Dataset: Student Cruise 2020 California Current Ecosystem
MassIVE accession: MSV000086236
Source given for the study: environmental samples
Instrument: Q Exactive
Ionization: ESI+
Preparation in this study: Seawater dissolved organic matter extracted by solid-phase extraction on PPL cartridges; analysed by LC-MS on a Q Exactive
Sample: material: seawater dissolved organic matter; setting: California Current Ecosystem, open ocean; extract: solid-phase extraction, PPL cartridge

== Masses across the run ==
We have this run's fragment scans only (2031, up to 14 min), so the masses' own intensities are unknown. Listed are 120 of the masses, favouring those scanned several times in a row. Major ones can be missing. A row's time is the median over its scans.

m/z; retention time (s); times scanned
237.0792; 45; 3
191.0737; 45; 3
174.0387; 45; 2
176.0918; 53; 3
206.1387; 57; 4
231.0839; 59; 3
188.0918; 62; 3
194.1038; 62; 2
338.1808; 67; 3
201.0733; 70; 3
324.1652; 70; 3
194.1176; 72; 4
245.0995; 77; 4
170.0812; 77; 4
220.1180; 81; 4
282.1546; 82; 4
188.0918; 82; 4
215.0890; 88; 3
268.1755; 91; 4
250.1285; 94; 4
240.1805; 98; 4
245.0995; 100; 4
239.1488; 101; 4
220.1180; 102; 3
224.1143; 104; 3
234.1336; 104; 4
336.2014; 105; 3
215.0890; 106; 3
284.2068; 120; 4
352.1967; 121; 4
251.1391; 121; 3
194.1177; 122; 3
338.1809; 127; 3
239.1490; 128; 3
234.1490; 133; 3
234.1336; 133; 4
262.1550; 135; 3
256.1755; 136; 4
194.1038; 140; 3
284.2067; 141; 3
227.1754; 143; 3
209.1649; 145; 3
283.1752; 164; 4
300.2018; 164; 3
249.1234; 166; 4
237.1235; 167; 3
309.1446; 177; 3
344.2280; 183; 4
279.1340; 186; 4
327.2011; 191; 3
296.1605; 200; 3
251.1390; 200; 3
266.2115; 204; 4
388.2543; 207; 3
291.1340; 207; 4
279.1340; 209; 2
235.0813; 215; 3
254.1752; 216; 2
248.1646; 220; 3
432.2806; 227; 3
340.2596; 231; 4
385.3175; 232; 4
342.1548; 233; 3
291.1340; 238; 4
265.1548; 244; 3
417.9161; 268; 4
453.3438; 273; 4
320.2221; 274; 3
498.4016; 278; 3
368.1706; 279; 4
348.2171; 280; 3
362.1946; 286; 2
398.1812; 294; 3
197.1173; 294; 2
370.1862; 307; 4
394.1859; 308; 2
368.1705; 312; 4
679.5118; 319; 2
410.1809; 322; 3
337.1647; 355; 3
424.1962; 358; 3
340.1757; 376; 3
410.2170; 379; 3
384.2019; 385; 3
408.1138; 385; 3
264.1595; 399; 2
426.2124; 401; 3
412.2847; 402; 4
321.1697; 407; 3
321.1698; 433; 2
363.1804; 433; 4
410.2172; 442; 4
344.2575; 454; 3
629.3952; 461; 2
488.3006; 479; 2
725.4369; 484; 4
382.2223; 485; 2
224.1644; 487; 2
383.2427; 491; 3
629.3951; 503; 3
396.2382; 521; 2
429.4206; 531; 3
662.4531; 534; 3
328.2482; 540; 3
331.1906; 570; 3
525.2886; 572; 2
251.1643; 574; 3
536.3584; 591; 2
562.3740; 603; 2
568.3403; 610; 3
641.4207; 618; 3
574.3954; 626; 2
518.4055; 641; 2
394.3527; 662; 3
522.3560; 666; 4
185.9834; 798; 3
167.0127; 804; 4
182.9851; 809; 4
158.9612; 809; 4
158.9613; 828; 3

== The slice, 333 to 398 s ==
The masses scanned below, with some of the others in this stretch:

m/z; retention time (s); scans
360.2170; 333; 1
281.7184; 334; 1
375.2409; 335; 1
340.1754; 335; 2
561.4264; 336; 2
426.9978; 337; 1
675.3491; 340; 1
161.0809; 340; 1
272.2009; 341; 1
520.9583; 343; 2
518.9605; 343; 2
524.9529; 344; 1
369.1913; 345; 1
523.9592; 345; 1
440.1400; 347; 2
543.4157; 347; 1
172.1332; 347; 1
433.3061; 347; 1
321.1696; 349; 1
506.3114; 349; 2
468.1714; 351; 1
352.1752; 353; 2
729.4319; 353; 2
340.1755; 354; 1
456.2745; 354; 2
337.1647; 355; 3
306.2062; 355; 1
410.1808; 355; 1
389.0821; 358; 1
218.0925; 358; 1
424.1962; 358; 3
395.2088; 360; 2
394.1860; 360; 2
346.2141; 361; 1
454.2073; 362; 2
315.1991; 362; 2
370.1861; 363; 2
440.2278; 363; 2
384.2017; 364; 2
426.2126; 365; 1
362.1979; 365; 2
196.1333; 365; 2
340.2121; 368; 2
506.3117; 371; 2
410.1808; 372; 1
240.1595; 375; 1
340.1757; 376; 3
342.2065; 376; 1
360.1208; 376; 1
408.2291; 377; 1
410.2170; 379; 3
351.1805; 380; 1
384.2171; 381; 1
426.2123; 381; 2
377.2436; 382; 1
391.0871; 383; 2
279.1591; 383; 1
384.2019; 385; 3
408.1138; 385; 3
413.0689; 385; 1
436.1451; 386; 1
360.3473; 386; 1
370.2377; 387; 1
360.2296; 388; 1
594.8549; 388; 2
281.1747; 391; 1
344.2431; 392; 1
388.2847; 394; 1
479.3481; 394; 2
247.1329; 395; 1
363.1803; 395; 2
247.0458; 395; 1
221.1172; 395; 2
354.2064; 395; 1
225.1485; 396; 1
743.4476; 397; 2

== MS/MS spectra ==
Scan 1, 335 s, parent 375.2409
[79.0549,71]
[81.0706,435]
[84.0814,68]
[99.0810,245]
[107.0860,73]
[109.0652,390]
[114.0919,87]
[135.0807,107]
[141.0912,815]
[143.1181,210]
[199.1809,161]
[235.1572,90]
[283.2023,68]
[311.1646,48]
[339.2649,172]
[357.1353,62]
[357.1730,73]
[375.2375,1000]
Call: Losses from the precursor: HCl to 339.2649. By mass alone: 143.1181 C7H15N2O+, 141.0912 C8H13O2+, 135.0807 C9H11O+, 114.0919 C6H12NO+, 109.0652 C7H9O+, 107.0860 C8H11+, 99.0810 C6H11O+, 84.0814 C5H10N+, 81.0706 C6H9+, 79.0549 C6H7+.

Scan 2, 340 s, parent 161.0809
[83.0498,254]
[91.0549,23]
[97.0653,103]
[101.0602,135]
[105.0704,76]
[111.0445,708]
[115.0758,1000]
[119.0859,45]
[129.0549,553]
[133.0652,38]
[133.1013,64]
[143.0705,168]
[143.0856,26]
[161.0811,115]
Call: [M+H]+ of C7H12O4; a weak lead is Methyl hexanedioate, COC(=O)CCCCC(=O)O or something close to it. Estimated probability 0.54.
Chance of each structure for C7H12O4 [M+H]+: Methyl hexanedioate, COC(=O)CCCCC(=O)O (0.28) | pimelic acid, O=C(O)CCCCCC(=O)O (0.07) | none of these (0.65)
Annotated peaks: 83.0498 C5H7O+ | 97.0653 C6H9O+ | 101.0602 C5H9O2+ | 111.0445 C6H7O2+ | 115.0758 C6H11O2+ | 129.0549 C6H9O3+ | 143.0705 C7H11O3+ | 161.0811 C7H13O4+ (precursor)

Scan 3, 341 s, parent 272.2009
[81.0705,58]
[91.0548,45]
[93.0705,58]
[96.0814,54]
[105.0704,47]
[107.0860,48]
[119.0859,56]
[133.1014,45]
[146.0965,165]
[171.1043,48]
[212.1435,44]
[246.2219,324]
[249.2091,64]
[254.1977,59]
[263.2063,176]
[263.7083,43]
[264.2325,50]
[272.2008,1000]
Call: By mass alone: 146.0965 C10H12N+, 119.0859 C9H11+, 107.0860 C8H11+, 105.0704 C8H9+, 96.0814 C6H10N+, 93.0705 C7H9+, 91.0548 C7H7+, 81.0705 C6H9+.

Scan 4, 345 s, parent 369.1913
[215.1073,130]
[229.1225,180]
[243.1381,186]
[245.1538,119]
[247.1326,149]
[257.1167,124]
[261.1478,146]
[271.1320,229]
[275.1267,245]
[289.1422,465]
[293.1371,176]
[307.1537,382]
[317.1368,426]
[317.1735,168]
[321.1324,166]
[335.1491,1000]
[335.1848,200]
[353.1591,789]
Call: Tentative composition C19H29O7+.

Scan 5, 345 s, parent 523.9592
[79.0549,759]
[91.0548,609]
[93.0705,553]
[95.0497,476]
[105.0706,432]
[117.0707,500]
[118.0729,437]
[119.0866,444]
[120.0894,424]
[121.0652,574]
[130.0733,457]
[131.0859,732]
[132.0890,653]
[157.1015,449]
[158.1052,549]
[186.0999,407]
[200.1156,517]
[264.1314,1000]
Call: By mass alone: 157.1015 C12H13+, 131.0859 C10H11+, 121.0652 C8H9O+, 117.0707 C9H9+, 105.0706 C8H9+, 95.0497 C6H7O+, 93.0705 C7H9+, 91.0548 C7H7+, 79.0549 C6H7+. Possible markers: 91.0548 (benzyl or tropylium).

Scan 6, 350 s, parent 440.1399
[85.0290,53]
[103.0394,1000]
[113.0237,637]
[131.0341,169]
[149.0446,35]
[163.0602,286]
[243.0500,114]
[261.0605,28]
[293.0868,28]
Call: Ion formula C16H26NO13+; adduct and structure open. Estimated probability 0.97.
Annotated peaks: 85.0290 C4H5O2+ | 103.0394 C4H7O3+ | 113.0237 C5H5O3+ | 131.0341 C5H7O4+ | 163.0602 C6H11O5+ | 243.0500 C10H11O7+

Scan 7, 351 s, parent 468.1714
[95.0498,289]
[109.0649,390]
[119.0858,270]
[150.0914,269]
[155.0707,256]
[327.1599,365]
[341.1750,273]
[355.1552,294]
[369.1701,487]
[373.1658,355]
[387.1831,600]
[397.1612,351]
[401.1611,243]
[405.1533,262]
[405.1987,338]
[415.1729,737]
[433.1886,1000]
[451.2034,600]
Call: By mass alone: 155.0707 C8H11O3+, 119.0858 C9H11+, 109.0649 C7H9O+, 95.0498 C6H7O+.

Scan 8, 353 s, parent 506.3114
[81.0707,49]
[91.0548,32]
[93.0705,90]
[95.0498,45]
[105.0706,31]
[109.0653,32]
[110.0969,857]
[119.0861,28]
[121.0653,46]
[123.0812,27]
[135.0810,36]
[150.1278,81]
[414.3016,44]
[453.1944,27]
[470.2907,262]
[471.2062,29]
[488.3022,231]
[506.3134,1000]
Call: Tentative composition C28H44NO7+. Estimated probability 0.86.
Annotated peaks: 81.0707 C6H9+ | 93.0705 C7H9+ | 95.0498 C6H7O+ | 110.0969 C7H12N+ | 121.0653 C8H9O+ | 135.0810 C9H11O+ | 150.1278 C10H16N+ | 414.3016 C26H40NO3+ | 470.2907 C28H40NO5+ | 488.3022 C28H42NO6+ | 506.3134 C28H44NO7+ (precursor)

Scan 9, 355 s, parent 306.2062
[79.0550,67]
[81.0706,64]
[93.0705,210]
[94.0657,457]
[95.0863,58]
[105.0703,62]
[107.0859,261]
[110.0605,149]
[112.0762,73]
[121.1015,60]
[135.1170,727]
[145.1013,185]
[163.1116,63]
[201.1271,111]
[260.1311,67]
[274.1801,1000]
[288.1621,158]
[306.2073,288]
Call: C18H28NO3+; most likely C18H27NO3 as [M+H]+. No structure assigned. Estimated probability 0.73.
Chance of each structure for C18H27NO3 [M+H]+: 12-anilino-12-oxododecanoic acid, O=C(O)CCCCCCCCCCC(=O)Nc1ccccc1 (0.42) | 4-(undecanoylamino)benzoic acid, CCCCCCCCCCC(=O)Nc1ccc(C(=O)O)cc1 (0.20) | none of these (0.38)
Annotated peaks: 79.0550 C6H7+ | 81.0706 C6H9+ | 93.0705 C7H9+ | 94.0657 C6H8N+ | 95.0863 C7H11+ | 105.0703 C8H9+ | 107.0859 C8H11+ | 110.0605 C6H8NO+ | 112.0762 C6H10NO+ | 121.1015 C9H13+ | 135.1170 C10H15+ | 145.1013 C11H13+ | 163.1116 C11H15O+ | 306.2073 C18H28NO3+ (precursor)

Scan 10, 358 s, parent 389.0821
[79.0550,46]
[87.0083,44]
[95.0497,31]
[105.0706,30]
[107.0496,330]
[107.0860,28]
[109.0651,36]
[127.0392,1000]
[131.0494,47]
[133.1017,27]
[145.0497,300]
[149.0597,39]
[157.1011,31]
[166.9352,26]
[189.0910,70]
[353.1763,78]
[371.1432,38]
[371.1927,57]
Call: By mass alone: 127.0392 C6H7O3+, 107.0496 C7H7O+. Candidate ion formulas, none certain: C23H14FO5+, score 0.19; C14H17N2O11+, score 0.13.

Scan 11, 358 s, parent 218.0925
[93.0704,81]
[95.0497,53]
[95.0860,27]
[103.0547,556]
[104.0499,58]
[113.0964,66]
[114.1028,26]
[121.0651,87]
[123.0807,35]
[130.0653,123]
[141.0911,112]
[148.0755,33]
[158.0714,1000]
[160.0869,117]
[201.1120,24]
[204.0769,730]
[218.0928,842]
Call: C11H12N3O2+; most likely C11H11N3O2 as [M+H]+. No structure assigned. Estimated probability 0.96. Likely class: Diazanaphthalenes.
Chance of each structure for C11H11N3O2 [M+H]+: COC(=O)c1nnc2cc(C)c(C)cc2n1 (in silico) (0.14) | none of these (0.86)
Annotated peaks: 93.0704 C7H9+ | 95.0497 C6H7O+ | 103.0547 C8H7+ | 104.0499 C7H6N+ | 121.0651 C8H9O+ | 130.0653 C9H8N+ | 158.0714 C9H8N3+ | 160.0869 C9H10N3+ | 204.0769 C10H10N3O2+ | 218.0928 C11H12N3O2+ (precursor)

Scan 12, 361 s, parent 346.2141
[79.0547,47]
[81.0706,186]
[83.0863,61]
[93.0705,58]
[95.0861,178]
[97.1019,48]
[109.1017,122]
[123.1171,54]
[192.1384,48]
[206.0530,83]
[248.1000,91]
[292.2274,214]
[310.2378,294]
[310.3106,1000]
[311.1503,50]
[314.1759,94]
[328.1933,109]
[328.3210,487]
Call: Losses from the precursor: HCl to 310.2378. By mass alone: 123.1171 C9H15+, 109.1017 C8H13+, 95.0861 C7H11+, 93.0705 C7H9+, 83.0863 C6H11+, 81.0706 C6H9+.

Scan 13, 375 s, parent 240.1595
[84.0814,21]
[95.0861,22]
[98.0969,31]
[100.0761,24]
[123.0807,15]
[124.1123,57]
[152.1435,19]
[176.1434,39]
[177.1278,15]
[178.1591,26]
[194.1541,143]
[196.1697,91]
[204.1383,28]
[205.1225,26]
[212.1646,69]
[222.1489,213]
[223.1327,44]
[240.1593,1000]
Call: Ion formula C13H22NO3+; adduct and structure open. Estimated probability 1.00.
Annotated peaks: 84.0814 C5H10N+ | 95.0861 C7H11+ | 98.0969 C6H12N+ | 100.0761 C5H10NO+ | 123.0807 C8H11O+ | 124.1123 C8H14N+ | 152.1435 C10H18N+ | 176.1434 C12H18N+ | 177.1278 C12H17O+ | 178.1591 C12H20N+ | 194.1541 C12H20NO+ | 196.1697 C12H22NO+ | 204.1383 C13H18NO+ | 205.1225 C13H17O2+ | 212.1646 C12H22NO2+ | 222.1489 C13H20NO2+ | 240.1593 C13H22NO3+ (precursor)

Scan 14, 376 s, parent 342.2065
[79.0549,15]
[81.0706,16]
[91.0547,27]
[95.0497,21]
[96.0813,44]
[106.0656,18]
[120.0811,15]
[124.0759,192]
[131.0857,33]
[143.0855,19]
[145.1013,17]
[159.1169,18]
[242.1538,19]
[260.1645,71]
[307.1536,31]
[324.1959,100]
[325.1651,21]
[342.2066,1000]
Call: Ion formula C21H28NO3+; adduct and structure open. Estimated probability 1.00.
Annotated peaks: 79.0549 C6H7+ | 81.0706 C6H9+ | 91.0547 C7H7+ | 95.0497 C6H7O+ | 96.0813 C6H10N+ | 106.0656 C7H8N+ | 120.0811 C8H10N+ | 124.0759 C7H10NO+ | 131.0857 C10H11+ | 143.0855 C11H11+ | 145.1013 C11H13+ | 159.1169 C12H15+ | 260.1645 C16H22NO2+ | 324.1959 C21H26NO2+ | 342.2066 C21H28NO3+ (precursor)

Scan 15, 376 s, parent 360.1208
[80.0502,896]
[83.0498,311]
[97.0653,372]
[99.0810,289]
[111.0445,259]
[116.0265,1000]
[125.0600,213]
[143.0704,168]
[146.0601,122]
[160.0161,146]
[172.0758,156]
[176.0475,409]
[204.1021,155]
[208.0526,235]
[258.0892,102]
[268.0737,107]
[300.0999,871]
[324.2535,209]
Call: Losses from the precursor: C2H4O2 to 300.0999. Candidate ion formulas, none certain: C15H23NO7P+, score 0.77. Assuming C15H23NO7P+: assigned ions: 300.0999 C13H19NO5P+, 268.0737 C12H15NO4P+, 258.0892 C11H17NO4P+, 204.1021 C12H14NO2+, 176.0475 C6H11NO3P+, 172.0758 C11H10NO+, 160.0161 C5H7NO3P+, 143.0704 C7H11O3+, 125.0600 C7H9O2+, 111.0445 C6H7O2+, 99.0810 C6H11O+, 97.0653 C6H9O+, 83.0498 C5H7O+.

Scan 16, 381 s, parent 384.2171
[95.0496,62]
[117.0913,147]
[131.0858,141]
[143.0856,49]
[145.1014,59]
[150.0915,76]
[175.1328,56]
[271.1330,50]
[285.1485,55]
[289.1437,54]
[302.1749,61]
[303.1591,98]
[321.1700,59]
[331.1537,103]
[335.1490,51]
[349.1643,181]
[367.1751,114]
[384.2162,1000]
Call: Tentative composition C23H30NO4+. Estimated probability 0.72.
Annotated peaks: 95.0496 C6H7O+ | 117.0913 C6H13O2+ | 131.0858 C10H11+ | 143.0856 C11H11+ | 145.1014 C11H13+ | 150.0915 C9H12NO+ | 175.1328 C9H19O3+ | 271.1330 C17H19O3+ | 285.1485 C18H21O3+ | 289.1437 C17H21O4+ | 303.1591 C18H23O4+ | 384.2162 C23H30NO4+ (precursor)

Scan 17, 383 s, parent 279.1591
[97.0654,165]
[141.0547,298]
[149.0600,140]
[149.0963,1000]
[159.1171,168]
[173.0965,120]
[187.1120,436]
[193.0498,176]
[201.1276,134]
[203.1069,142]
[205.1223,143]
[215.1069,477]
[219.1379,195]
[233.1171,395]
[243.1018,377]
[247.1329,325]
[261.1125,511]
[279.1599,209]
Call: C16H23O4+; most likely C16H22O4 as [M+H]+. No structure assigned. Estimated probability 0.85.
Annotated peaks: 97.0654 C6H9O+ | 141.0547 C7H9O3+ | 149.0600 C9H9O2+ | 149.0963 C10H13O+ | 159.1171 C12H15+ | 173.0965 C12H13O+ | 187.1120 C13H15O+ | 193.0498 C10H9O4+ | 201.1276 C14H17O+ | 203.1069 C13H15O2+ | 205.1223 C13H17O2+ | 215.1069 C14H15O2+ | 219.1379 C14H19O2+ | 233.1171 C14H17O3+ | 247.1329 C15H19O3+ | 279.1599 C16H23O4+ (precursor)

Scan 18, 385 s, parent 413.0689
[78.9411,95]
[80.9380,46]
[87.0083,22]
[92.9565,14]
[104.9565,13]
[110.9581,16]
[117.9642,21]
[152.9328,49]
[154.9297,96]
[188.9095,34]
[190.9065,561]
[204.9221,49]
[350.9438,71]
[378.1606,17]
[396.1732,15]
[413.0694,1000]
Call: Ion formula C15H18NaO12+; adduct and structure open. Another ion of the same compound would help confirm this.

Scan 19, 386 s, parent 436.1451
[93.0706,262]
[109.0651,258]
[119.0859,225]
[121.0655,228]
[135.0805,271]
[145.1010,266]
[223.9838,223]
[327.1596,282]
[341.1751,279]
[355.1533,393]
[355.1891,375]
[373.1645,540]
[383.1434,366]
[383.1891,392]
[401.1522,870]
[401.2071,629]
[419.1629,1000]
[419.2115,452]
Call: By mass alone: 121.0655 C8H9O+, 119.0859 C9H11+, 109.0651 C7H9O+, 93.0706 C7H9+.

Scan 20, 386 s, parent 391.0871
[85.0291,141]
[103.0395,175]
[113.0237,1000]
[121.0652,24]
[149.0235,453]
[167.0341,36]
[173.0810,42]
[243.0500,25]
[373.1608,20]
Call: Ion formula C15H19O12+; adduct and structure open. Another ion of the same compound would help confirm this. Estimated probability 0.95.
Annotated peaks: 85.0291 C4H5O2+ | 103.0395 C4H7O3+ | 113.0237 C5H5O3+ | 149.0235 C8H5O3+ | 173.0810 C8H13O4+

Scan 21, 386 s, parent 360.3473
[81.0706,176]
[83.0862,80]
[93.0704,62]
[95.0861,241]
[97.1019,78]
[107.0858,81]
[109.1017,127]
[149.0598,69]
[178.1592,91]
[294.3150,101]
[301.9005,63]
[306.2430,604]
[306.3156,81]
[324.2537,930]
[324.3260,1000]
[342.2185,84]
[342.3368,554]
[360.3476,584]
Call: Ion formula C21H46NO3+; adduct and structure open.

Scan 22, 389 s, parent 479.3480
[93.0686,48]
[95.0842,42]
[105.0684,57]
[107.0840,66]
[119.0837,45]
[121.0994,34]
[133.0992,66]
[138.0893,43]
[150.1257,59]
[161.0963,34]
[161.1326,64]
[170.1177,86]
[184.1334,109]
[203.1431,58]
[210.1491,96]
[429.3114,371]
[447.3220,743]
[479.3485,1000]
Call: C27H47N2O5+; most likely C27H46N2O5 as [M+H]+. No structure assigned. Estimated probability 0.97.
Annotated peaks: 161.0963 C11H13O+ | 161.1326 C12H17+ | 170.1177 C9H16NO2+ | 184.1334 C10H18NO2+ | 203.1431 C14H19O+ | 210.1491 C12H20NO2+ | 429.3114 C26H41N2O3+ | 447.3220 C26H43N2O4+ | 479.3485 C27H47N2O5+ (precursor)

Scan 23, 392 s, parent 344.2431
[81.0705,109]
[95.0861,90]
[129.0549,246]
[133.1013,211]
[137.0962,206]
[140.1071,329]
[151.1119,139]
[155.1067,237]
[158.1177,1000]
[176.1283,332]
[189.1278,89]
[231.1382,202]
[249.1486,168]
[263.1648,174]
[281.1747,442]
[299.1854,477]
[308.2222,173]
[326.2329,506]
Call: Ion formula C18H34NO5+; adduct and structure open. Estimated probability 0.98.
Annotated peaks: 81.0705 C6H9+ | 95.0861 C7H11+ | 129.0549 C6H9O3+ | 137.0962 C9H13O+ | 140.1071 C8H14NO+ | 151.1119 C10H15O+ | 155.1067 C9H15O2+ | 158.1177 C8H16NO2+ | 176.1283 C8H18NO3+ | 189.1278 C13H17O+ | 231.1382 C15H19O2+ | 249.1486 C15H21O3+ | 263.1648 C16H23O3+ | 281.1747 C16H25O4+ | 299.1854 C16H27O5+ | 308.2222 C18H30NO3+ | 326.2329 C18H32NO4+

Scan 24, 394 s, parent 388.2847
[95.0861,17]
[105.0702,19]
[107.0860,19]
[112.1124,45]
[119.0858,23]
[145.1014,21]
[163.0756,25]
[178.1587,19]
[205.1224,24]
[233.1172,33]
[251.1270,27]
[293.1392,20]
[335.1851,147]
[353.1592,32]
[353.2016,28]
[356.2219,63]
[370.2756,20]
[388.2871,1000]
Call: Tentative composition C24H38NO3+.

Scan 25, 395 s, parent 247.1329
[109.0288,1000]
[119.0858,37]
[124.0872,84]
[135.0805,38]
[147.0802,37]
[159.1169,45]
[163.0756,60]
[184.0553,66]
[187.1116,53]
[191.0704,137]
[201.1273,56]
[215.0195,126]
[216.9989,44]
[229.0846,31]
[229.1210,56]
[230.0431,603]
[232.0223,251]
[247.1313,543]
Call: Losses from the precursor: C4H8 to 191.0704. By mass alone: 124.0872 C6H10N3+, 109.0288 C6H5O2+.

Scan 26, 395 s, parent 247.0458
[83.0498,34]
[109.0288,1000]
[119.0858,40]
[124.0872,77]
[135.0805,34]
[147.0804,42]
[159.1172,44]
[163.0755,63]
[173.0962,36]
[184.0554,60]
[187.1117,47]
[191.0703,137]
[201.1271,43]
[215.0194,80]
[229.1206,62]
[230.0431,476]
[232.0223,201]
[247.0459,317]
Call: C10H15O3S2+; most likely C10H14O3S2 as [M+H]+. No structure assigned. Estimated probability 0.92.
Chance of each structure for C10H14O3S2 [M+H]+: COc1cc([S+](C)[O-])c(OC)cc1SC (in silico) (0.18) | none of these (0.82)
Annotated peaks: 109.0288 C6H5O2+ | 147.0804 C10H11O+ | 163.0755 C10H11O2+ | 215.0194 C9H11O2S2+ | 230.0431 C10H14O2S2+• | 232.0223 C9H12O3S2+• | 247.0459 C10H15O3S2+ (precursor)

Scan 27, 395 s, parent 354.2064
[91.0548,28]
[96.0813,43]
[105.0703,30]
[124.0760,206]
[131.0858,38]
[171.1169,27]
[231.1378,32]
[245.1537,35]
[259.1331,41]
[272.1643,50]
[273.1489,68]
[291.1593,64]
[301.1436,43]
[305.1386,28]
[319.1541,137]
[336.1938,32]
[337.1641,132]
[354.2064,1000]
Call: Tentative composition C22H28NO3+. Estimated probability 0.88.
Annotated peaks: 91.0548 C7H7+ | 96.0813 C6H10N+ | 105.0703 C8H9+ | 124.0760 C7H10NO+ | 131.0858 C10H11+ | 171.1169 C13H15+ | 231.1378 C15H19O2+ | 245.1537 C16H21O2+ | 259.1331 C16H19O3+ | 273.1489 C17H21O3+ | 354.2064 C22H28NO3+ (precursor)

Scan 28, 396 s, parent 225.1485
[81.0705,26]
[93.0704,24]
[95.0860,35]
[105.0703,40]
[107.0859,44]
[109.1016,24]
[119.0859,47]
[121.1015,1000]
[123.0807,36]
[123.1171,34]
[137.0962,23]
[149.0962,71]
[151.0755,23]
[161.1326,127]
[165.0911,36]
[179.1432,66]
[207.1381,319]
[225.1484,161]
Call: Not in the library, but it fragments like 2-Methyl-3-methoxy-4-phenylbutyric acid (COC(Cc1ccccc1)C(C)C(=O)O) offset by +16.0313 = +CH4. That gives C13H20O3 ([M+H]+). The formula is firmer than the structure.
Annotated peaks: 81.0705 C6H9+ | 93.0704 C7H9+ | 95.0860 C7H11+ | 105.0703 C8H9+ | 107.0859 C8H11+ | 109.1016 C8H13+ | 119.0859 C9H11+ | 121.1015 C9H13+ | 123.0807 C8H11O+ | 123.1171 C9H15+ | 149.0962 C10H13O+ | 161.1326 C12H17+ | 165.0911 C10H13O2+ | 179.1432 C12H19O+ | 207.1381 C13H19O2+ | 225.1484 C13H21O3+ (precursor)

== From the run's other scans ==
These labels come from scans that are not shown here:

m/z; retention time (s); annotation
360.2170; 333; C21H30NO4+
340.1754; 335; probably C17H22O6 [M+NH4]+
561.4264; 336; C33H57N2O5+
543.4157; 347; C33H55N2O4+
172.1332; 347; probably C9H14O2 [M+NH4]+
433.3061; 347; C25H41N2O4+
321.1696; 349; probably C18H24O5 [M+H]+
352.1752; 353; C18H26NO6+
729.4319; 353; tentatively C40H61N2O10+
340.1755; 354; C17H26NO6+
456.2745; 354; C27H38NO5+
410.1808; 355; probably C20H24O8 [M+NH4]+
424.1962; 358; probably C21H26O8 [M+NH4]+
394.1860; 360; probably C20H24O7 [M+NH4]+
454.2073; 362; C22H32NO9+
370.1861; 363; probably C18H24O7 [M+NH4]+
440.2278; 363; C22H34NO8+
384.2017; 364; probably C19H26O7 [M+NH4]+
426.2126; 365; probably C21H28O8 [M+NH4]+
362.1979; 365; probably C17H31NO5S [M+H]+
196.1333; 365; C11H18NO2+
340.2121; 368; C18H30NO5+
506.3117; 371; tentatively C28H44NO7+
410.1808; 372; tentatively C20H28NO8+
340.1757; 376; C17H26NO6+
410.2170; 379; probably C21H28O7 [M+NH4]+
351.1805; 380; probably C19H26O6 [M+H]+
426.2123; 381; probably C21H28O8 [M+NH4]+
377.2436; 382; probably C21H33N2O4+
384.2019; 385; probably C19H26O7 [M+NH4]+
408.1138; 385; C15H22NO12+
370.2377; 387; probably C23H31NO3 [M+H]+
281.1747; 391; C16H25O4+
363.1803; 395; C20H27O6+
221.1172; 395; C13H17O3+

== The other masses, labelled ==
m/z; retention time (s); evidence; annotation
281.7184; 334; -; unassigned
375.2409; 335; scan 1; unassigned
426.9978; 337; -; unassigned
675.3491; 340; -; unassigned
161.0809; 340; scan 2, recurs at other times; tentatively Methyl hexanedioate or an isomer, C7H12O4 [M+H]+ (perhaps background, or a peak's tail)
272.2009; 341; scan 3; unassigned
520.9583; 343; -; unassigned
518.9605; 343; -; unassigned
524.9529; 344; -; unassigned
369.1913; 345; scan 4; tentatively C19H29O7+
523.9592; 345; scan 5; unassigned
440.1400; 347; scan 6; C16H26NO13+
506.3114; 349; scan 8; tentatively C28H44NO7+
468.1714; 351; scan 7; unassigned
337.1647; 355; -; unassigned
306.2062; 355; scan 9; probably C18H27NO3 [M+H]+
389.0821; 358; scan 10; unassigned
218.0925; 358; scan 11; probably C11H11N3O2 [M+H]+
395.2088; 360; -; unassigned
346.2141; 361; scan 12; unassigned
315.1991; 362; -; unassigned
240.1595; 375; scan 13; C13H22NO3+
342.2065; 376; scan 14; C21H28NO3+
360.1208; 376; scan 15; unassigned
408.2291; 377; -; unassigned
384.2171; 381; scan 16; tentatively C23H30NO4+
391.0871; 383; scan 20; probably C15H19O12+
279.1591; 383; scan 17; probably C16H22O4 [M+H]+
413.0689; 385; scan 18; probably C15H18NaO12+
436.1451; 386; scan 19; unassigned
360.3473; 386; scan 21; probably C21H46NO3+
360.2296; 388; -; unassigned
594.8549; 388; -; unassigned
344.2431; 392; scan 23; C18H34NO5+
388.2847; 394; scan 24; tentatively C24H38NO3+
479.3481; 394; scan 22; probably C27H46N2O5 [M+H]+
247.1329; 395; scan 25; unassigned
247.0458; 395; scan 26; probably C10H14O3S2 [M+H]+
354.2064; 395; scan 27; tentatively C22H28NO3+
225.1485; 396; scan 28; probably C13H20O3 [M+H]+
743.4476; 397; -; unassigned